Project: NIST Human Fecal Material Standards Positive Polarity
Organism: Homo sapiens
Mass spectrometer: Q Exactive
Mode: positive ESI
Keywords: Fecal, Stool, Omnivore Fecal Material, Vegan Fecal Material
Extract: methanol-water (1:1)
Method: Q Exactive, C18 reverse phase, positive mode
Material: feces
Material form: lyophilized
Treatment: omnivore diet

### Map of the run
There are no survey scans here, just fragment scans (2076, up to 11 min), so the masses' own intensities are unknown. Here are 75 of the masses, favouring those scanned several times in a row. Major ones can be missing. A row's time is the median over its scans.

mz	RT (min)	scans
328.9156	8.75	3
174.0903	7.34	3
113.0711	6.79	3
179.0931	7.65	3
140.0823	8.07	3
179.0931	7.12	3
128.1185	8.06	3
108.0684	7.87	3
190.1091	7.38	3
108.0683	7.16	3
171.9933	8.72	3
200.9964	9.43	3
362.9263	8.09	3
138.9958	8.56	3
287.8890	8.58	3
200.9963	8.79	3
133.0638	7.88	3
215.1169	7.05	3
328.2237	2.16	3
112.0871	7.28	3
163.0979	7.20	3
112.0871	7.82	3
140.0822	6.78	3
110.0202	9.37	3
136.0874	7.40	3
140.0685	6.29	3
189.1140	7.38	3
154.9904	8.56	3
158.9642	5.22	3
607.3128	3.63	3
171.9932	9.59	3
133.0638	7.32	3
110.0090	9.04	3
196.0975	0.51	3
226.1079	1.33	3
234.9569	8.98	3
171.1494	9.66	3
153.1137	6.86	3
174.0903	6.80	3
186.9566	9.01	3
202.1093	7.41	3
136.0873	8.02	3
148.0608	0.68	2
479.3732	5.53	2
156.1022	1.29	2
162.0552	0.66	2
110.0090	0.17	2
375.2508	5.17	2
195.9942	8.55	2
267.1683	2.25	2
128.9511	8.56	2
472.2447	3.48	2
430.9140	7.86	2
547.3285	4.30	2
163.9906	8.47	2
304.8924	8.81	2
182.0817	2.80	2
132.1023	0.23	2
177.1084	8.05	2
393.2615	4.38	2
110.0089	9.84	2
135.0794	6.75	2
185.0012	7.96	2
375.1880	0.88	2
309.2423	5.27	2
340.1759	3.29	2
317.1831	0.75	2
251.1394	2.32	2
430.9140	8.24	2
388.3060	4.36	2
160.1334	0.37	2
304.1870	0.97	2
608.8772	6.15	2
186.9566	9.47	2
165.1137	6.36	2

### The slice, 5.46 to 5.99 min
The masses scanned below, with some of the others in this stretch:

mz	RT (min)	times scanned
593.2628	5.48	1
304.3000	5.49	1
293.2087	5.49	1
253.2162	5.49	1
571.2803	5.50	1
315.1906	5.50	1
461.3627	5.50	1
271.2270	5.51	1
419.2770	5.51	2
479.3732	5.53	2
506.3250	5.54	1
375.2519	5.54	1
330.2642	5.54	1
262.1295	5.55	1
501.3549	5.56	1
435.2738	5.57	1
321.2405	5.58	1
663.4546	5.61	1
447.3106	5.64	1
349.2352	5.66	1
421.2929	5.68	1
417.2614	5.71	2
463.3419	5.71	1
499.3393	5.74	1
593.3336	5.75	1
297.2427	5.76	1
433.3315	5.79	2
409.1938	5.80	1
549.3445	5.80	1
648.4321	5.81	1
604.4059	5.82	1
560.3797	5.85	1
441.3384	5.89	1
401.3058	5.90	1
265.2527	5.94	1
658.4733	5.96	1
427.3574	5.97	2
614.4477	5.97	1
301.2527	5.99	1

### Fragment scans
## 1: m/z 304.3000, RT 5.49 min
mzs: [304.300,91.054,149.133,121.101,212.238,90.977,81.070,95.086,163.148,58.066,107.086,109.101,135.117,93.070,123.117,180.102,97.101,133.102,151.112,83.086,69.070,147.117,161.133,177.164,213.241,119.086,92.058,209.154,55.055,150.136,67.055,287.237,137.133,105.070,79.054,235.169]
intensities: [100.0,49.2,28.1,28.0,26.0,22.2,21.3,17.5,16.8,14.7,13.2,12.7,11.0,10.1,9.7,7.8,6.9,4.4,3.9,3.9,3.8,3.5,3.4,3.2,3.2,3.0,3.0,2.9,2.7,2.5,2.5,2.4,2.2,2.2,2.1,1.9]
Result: Tentatively Benzododecinium, CCCCCCCCCCCC[N+](C)(C)Cc1ccccc1 or a related isomer (C21H38N, [M]+). This scan alone may not settle the call.

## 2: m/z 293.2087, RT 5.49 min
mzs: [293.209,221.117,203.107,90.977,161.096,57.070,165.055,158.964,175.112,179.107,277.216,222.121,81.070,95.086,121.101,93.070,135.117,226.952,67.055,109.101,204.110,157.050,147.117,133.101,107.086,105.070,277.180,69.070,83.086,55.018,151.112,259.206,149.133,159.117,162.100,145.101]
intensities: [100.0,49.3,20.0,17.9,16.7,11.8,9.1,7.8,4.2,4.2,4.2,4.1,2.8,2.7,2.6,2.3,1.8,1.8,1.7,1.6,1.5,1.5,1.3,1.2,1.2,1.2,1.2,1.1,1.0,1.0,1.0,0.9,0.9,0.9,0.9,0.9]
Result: Composition C16H30NaO3+; not identified further. This ion alone may not settle the call.

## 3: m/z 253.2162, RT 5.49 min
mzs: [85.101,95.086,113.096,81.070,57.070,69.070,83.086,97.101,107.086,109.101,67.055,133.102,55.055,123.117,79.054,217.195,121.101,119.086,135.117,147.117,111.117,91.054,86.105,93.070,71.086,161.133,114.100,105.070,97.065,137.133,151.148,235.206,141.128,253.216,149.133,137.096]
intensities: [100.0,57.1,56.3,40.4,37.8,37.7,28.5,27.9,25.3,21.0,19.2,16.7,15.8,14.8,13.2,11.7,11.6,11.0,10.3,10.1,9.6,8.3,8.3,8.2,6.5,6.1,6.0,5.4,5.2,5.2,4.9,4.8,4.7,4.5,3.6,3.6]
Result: Neutral losses: 2 H2O to 217.195. Assigned ions: 95.086 C7H11+, 85.101 C6H13+. Tentatively 10-keto palmitic acid, CCCCCCC(=O)CCCCCCCCC(=O)O (C16H30O3, [M+H-H2O]+). Class: Fatty Acyls.
Candidates for C16H30O3 [M+H-H2O]+, with the chance of each:
10-keto palmitic acid, CCCCCCC(=O)CCCCCCCCC(=O)O (58%)
something else (42%)

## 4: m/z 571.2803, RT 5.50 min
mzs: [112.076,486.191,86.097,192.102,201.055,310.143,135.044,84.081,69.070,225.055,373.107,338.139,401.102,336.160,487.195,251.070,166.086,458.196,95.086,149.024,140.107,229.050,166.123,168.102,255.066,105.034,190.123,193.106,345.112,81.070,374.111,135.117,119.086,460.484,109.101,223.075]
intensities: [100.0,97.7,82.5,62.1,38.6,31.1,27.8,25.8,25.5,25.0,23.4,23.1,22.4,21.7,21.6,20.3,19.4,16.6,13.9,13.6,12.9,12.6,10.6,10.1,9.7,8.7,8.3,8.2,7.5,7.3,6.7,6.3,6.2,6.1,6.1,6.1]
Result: Likely formula C34H38N2O6 ([M+H]+, ion C34H39N2O6+).
Candidates for C34H38N2O6 [M+H]+, with the chance of each:
O=C(C1C=CC(c2ccc3c(c2)OCO3)C(C=Cc2ccc3c(c2)OCO3)C1C(=O)N1CCCCC1)N1CCCCC1 (14%)
O=C(C1C=CC(c2ccc3c(c2)OCO3)C(C(=O)N2CCCCC2)C1C=Cc1ccc2c(c1)OCO2)N1CCCCC1 (5%)
O=C(C=CC1C(C(=O)N2CCCCC2)C(C=Cc2ccc3c(c2)OCO3)C1c1ccc2c(c1)OCO2)N1CCCCC1 (3%)
O=C(C=CC1C(C(=O)N2CCCCC2)C=CC(c2ccc3c(c2)OCO3)C1c1ccc2c(c1)OCO2)N1CCCCC1 (3%)
something else (75%)

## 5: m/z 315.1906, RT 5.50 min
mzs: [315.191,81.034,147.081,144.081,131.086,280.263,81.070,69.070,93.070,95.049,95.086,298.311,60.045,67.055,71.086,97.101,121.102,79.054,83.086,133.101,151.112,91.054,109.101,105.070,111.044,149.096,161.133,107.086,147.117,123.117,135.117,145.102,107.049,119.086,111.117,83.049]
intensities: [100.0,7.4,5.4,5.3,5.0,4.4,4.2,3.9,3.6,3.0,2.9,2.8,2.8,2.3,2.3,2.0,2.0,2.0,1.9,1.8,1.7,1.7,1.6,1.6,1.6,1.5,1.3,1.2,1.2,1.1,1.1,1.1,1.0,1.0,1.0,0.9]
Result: Appears at about the same time as scan 3, and the two masses fit one molecule, C16H30O3, as [M+H-H2O]+ there and [M+2Na-H]+ here. Going by this scan only: Small ions: 144.081 C10H10N+, 131.086 C10H11+, 81.070 C6H9+, 81.034 C5H5O+, 69.070 C5H9+. Formula candidates: C15H27N2O5+, score 0.12. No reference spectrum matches.

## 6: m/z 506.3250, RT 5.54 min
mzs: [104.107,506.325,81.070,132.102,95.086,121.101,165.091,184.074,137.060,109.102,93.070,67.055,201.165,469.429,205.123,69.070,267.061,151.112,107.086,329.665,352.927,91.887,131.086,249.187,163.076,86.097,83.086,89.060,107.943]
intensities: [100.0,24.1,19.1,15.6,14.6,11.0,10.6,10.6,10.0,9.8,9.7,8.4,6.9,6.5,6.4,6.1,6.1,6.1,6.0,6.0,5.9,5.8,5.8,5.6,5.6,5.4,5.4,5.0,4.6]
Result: Ion formula probably C30H45NNaO4+. This ion alone may not settle the call.

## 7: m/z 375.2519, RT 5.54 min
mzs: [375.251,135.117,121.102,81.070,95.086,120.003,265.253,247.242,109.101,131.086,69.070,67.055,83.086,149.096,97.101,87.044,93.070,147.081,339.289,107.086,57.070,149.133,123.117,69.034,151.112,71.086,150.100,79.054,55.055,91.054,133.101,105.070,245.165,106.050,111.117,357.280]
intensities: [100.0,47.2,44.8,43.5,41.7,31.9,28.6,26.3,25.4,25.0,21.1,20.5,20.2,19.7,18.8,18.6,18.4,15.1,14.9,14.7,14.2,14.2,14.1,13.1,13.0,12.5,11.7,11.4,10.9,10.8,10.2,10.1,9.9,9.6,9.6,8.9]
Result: Small ions: 135.117 C10H15+, 121.102 C9H13+, 109.101 C8H13+, 95.086 C7H11+, 81.070 C6H9+. Formula: undetermined. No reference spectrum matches. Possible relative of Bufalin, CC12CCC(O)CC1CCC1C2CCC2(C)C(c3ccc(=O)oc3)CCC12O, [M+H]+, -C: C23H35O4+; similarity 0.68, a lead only.

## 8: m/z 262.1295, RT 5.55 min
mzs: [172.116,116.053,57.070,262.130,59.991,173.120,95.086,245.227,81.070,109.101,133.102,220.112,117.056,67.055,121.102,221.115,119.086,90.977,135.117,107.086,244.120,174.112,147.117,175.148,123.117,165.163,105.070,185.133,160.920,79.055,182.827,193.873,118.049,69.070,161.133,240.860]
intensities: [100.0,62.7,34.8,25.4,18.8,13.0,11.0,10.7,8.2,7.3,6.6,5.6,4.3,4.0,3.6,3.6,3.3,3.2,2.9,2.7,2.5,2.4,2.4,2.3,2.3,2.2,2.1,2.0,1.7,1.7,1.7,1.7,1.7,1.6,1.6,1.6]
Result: Likely formula C12H23NOS2 ([M+H]+, ion C12H24NOS2+).
Candidates for C12H23NOS2 [M+H]+, with the chance of each:
CCCCN(CCCC)C(=S)SCC(C)=O (in silico) (15%)
CCCCN(CCCC)C(=S)SCC1CO1 (in silico) (3%)
something else (82%)

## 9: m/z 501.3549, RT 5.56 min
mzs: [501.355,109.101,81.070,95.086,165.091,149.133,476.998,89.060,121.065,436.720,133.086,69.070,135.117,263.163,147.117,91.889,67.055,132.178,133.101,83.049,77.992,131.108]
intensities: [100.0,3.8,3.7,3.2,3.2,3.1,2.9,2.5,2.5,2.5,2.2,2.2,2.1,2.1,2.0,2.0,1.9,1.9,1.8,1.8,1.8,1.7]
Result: Likely formula C29H50O5 ([M+Na]+, ion C29H50NaO5+). This ion alone may not settle the call.

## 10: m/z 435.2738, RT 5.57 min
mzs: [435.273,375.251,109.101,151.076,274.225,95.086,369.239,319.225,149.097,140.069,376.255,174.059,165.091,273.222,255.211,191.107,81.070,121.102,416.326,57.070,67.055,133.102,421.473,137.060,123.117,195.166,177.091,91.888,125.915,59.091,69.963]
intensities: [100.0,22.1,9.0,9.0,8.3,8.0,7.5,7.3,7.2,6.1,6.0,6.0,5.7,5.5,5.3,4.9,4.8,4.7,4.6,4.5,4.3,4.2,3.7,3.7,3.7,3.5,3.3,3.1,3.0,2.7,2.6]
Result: Neutral losses: C6H10O5 to 273.222, C6H12O6 to 255.211. Small ions: 151.076 C9H11O2+, 149.097 C10H13O+, 109.101 C8H13+, 95.086 C7H11+, 81.070 C6H9+. Formula: undetermined. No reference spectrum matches.

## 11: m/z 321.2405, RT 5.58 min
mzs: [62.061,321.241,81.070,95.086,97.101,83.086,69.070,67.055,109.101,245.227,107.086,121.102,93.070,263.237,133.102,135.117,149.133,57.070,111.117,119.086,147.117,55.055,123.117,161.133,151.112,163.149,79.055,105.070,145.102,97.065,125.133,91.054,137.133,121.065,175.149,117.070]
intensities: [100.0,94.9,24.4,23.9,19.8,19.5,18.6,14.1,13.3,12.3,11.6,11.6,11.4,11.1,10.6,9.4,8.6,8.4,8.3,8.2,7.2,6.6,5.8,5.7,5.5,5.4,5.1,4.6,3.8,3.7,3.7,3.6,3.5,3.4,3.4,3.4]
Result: Peaks explained: 97.101 C7H13+, 95.086 C7H11+, 83.086 C6H11+, 81.070 C6H9+. Composition C18H34NaO3+; not identified further.
Candidates for C18H34O3 [M+Na]+, with the chance of each:
FA 18:1+1O, CCCCCCCCC1OC1CCCCCCCC(=O)O (28%)
something else (72%)

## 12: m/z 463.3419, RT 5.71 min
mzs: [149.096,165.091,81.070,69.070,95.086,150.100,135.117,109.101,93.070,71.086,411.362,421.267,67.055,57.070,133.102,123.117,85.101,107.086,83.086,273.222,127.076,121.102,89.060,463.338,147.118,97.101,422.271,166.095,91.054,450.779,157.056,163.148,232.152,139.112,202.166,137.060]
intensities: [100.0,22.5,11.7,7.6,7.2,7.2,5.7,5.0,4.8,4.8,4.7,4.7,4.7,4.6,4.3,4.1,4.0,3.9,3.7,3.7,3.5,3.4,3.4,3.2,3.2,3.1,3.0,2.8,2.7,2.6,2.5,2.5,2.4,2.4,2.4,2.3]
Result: Ion formula probably C28H47O5+.

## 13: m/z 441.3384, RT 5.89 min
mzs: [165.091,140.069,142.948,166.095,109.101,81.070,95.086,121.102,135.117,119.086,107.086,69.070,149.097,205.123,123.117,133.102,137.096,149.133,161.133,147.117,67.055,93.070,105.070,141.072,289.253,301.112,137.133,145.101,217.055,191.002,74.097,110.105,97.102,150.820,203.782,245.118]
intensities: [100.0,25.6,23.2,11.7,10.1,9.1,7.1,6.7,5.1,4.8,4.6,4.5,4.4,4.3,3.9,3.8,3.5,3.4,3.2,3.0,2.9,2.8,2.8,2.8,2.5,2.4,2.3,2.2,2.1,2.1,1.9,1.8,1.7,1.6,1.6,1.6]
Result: Assigned product ions: 165.091 C10H13O2+, 135.117 C10H15+, 121.102 C9H13+, 109.101 C8H13+, 95.086 C7H11+, 81.070 C6H9+. Ion formula probably C29H45O3+.
Candidates for C29H44O3 [M+H]+, with the chance of each:
13'-hydroxy-alpha-tocotrienol, CC(=CCCC(C)=CCCC(C)=CCCC1(C)CCc2c(C)c(O)c(C)c(C)c2O1)CO (12%)
CC(C)=CCC(=O)C(C)CCCC(C)=CCCC1(C)CCc2c(C)c(O)c(C)c(C)c2O1 (in silico) (5%)
CC(=CCCC(C)=CCCC(C)CCc1c(C)c(O)c(C)c(C)c1O)CCC=C1COC1 (4%)
something else (79%)

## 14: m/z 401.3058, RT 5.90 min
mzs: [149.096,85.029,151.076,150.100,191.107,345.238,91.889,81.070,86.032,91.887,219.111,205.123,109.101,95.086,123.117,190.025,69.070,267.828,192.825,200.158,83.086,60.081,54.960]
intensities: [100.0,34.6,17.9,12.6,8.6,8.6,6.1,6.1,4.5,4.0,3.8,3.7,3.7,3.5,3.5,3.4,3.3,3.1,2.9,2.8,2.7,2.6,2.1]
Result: Peaks explained: 191.107 C12H15O2+, 151.076 C9H11O2+, 149.096 C10H13O+, 85.029 C4H5O2+. Ion formula probably C26H41O3+.

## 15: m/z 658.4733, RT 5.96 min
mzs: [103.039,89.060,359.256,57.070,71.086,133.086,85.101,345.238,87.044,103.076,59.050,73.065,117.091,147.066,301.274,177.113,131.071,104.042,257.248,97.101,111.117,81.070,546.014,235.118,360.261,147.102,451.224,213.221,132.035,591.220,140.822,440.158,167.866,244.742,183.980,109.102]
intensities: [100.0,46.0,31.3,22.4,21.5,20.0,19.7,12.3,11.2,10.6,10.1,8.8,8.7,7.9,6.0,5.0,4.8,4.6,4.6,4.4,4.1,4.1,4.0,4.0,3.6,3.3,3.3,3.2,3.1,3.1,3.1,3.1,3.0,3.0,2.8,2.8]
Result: Fragments: 103.039 C4H7O3+, 89.060 C4H9O2+, 71.086 C5H11+, 57.070 C4H9+. Tentatively CCCCCCCCCCCCOCCOCCOCCOCCOCCOCCOCCOCCOCCOCC(=O)O or a related isomer (C32H64O12, [M+NH4]+).

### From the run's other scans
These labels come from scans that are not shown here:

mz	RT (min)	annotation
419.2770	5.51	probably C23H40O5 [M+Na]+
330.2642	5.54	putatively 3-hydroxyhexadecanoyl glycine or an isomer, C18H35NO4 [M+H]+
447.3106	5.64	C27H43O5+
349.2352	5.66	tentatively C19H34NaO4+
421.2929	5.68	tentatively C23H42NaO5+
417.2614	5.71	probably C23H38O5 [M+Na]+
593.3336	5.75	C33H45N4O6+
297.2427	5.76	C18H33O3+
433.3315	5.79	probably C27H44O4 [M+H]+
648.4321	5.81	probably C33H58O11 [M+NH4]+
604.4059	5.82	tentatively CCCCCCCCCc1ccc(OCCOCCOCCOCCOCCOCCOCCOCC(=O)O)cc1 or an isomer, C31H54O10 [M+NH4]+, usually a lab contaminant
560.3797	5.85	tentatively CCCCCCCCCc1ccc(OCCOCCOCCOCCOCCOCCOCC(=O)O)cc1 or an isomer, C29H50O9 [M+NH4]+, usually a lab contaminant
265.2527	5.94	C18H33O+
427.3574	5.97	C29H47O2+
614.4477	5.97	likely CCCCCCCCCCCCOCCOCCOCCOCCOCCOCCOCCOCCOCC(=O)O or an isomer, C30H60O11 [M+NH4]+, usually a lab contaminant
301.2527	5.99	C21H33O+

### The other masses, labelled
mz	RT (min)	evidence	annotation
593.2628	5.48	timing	probably [M+Na]+ of the molecule that gives 571.2803 (C34H38N2O6)
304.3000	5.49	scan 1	tentatively Benzododecinium or an isomer, C21H38N [M]+, usually a lab contaminant
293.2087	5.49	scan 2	probably C16H30NaO3+
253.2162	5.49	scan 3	tentatively 10-keto palmitic acid, C16H30O3 [M+H-H2O]+
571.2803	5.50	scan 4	probably C34H38N2O6 [M+H]+
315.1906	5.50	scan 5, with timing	probably [M+2Na-H]+ of the molecule that gives 253.2162 (tentatively 10-keto palmitic acid)
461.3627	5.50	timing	probably [M+H-H2O]+ of the molecule that gives 501.3549 (C29H50O5)
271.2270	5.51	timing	probably [M+H]+ of the molecule that gives 253.2162 (tentatively 10-keto palmitic acid)
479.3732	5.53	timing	probably [M+H]+ of the molecule that gives 501.3549 (C29H50O5)
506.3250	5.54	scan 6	tentatively C30H45NNaO4+
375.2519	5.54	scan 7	no label
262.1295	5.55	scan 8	probably C12H23NOS2 [M+H]+
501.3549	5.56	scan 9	probably C29H50O5 [M+Na]+
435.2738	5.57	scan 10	no label
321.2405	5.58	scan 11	C18H34NaO3+
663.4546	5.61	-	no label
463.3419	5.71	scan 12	tentatively C28H47O5+
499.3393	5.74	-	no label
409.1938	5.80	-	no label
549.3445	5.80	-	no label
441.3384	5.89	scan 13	tentatively C29H45O3+
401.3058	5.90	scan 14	tentatively C26H41O3+
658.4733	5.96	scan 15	tentatively CCCCCCCCCCCCOCCOCCOCCOCCOCCOCCOCCOCCOCCOCC(=O)O or an isomer, C32H64O12 [M+NH4]+, usually a lab contaminant

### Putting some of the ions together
- At 5.49 min, 3 masses probably come from one molecule, tentatively 10-keto palmitic acid (C16H30O3): 253.2162 [M+H-H2O]+, 271.2270 [M+H]+ and 315.1906 [M+2Na-H]+.
- At 5.50 min, 2 masses probably come from one molecule, C34H38N2O6: 571.2803 [M+H]+ and 593.2628 [M+Na]+.
- At 5.56 min, 3 masses probably come from one molecule, C29H50O5: 501.3549 [M+Na]+, 479.3732 [M+H]+ and 461.3627 [M+H-H2O]+.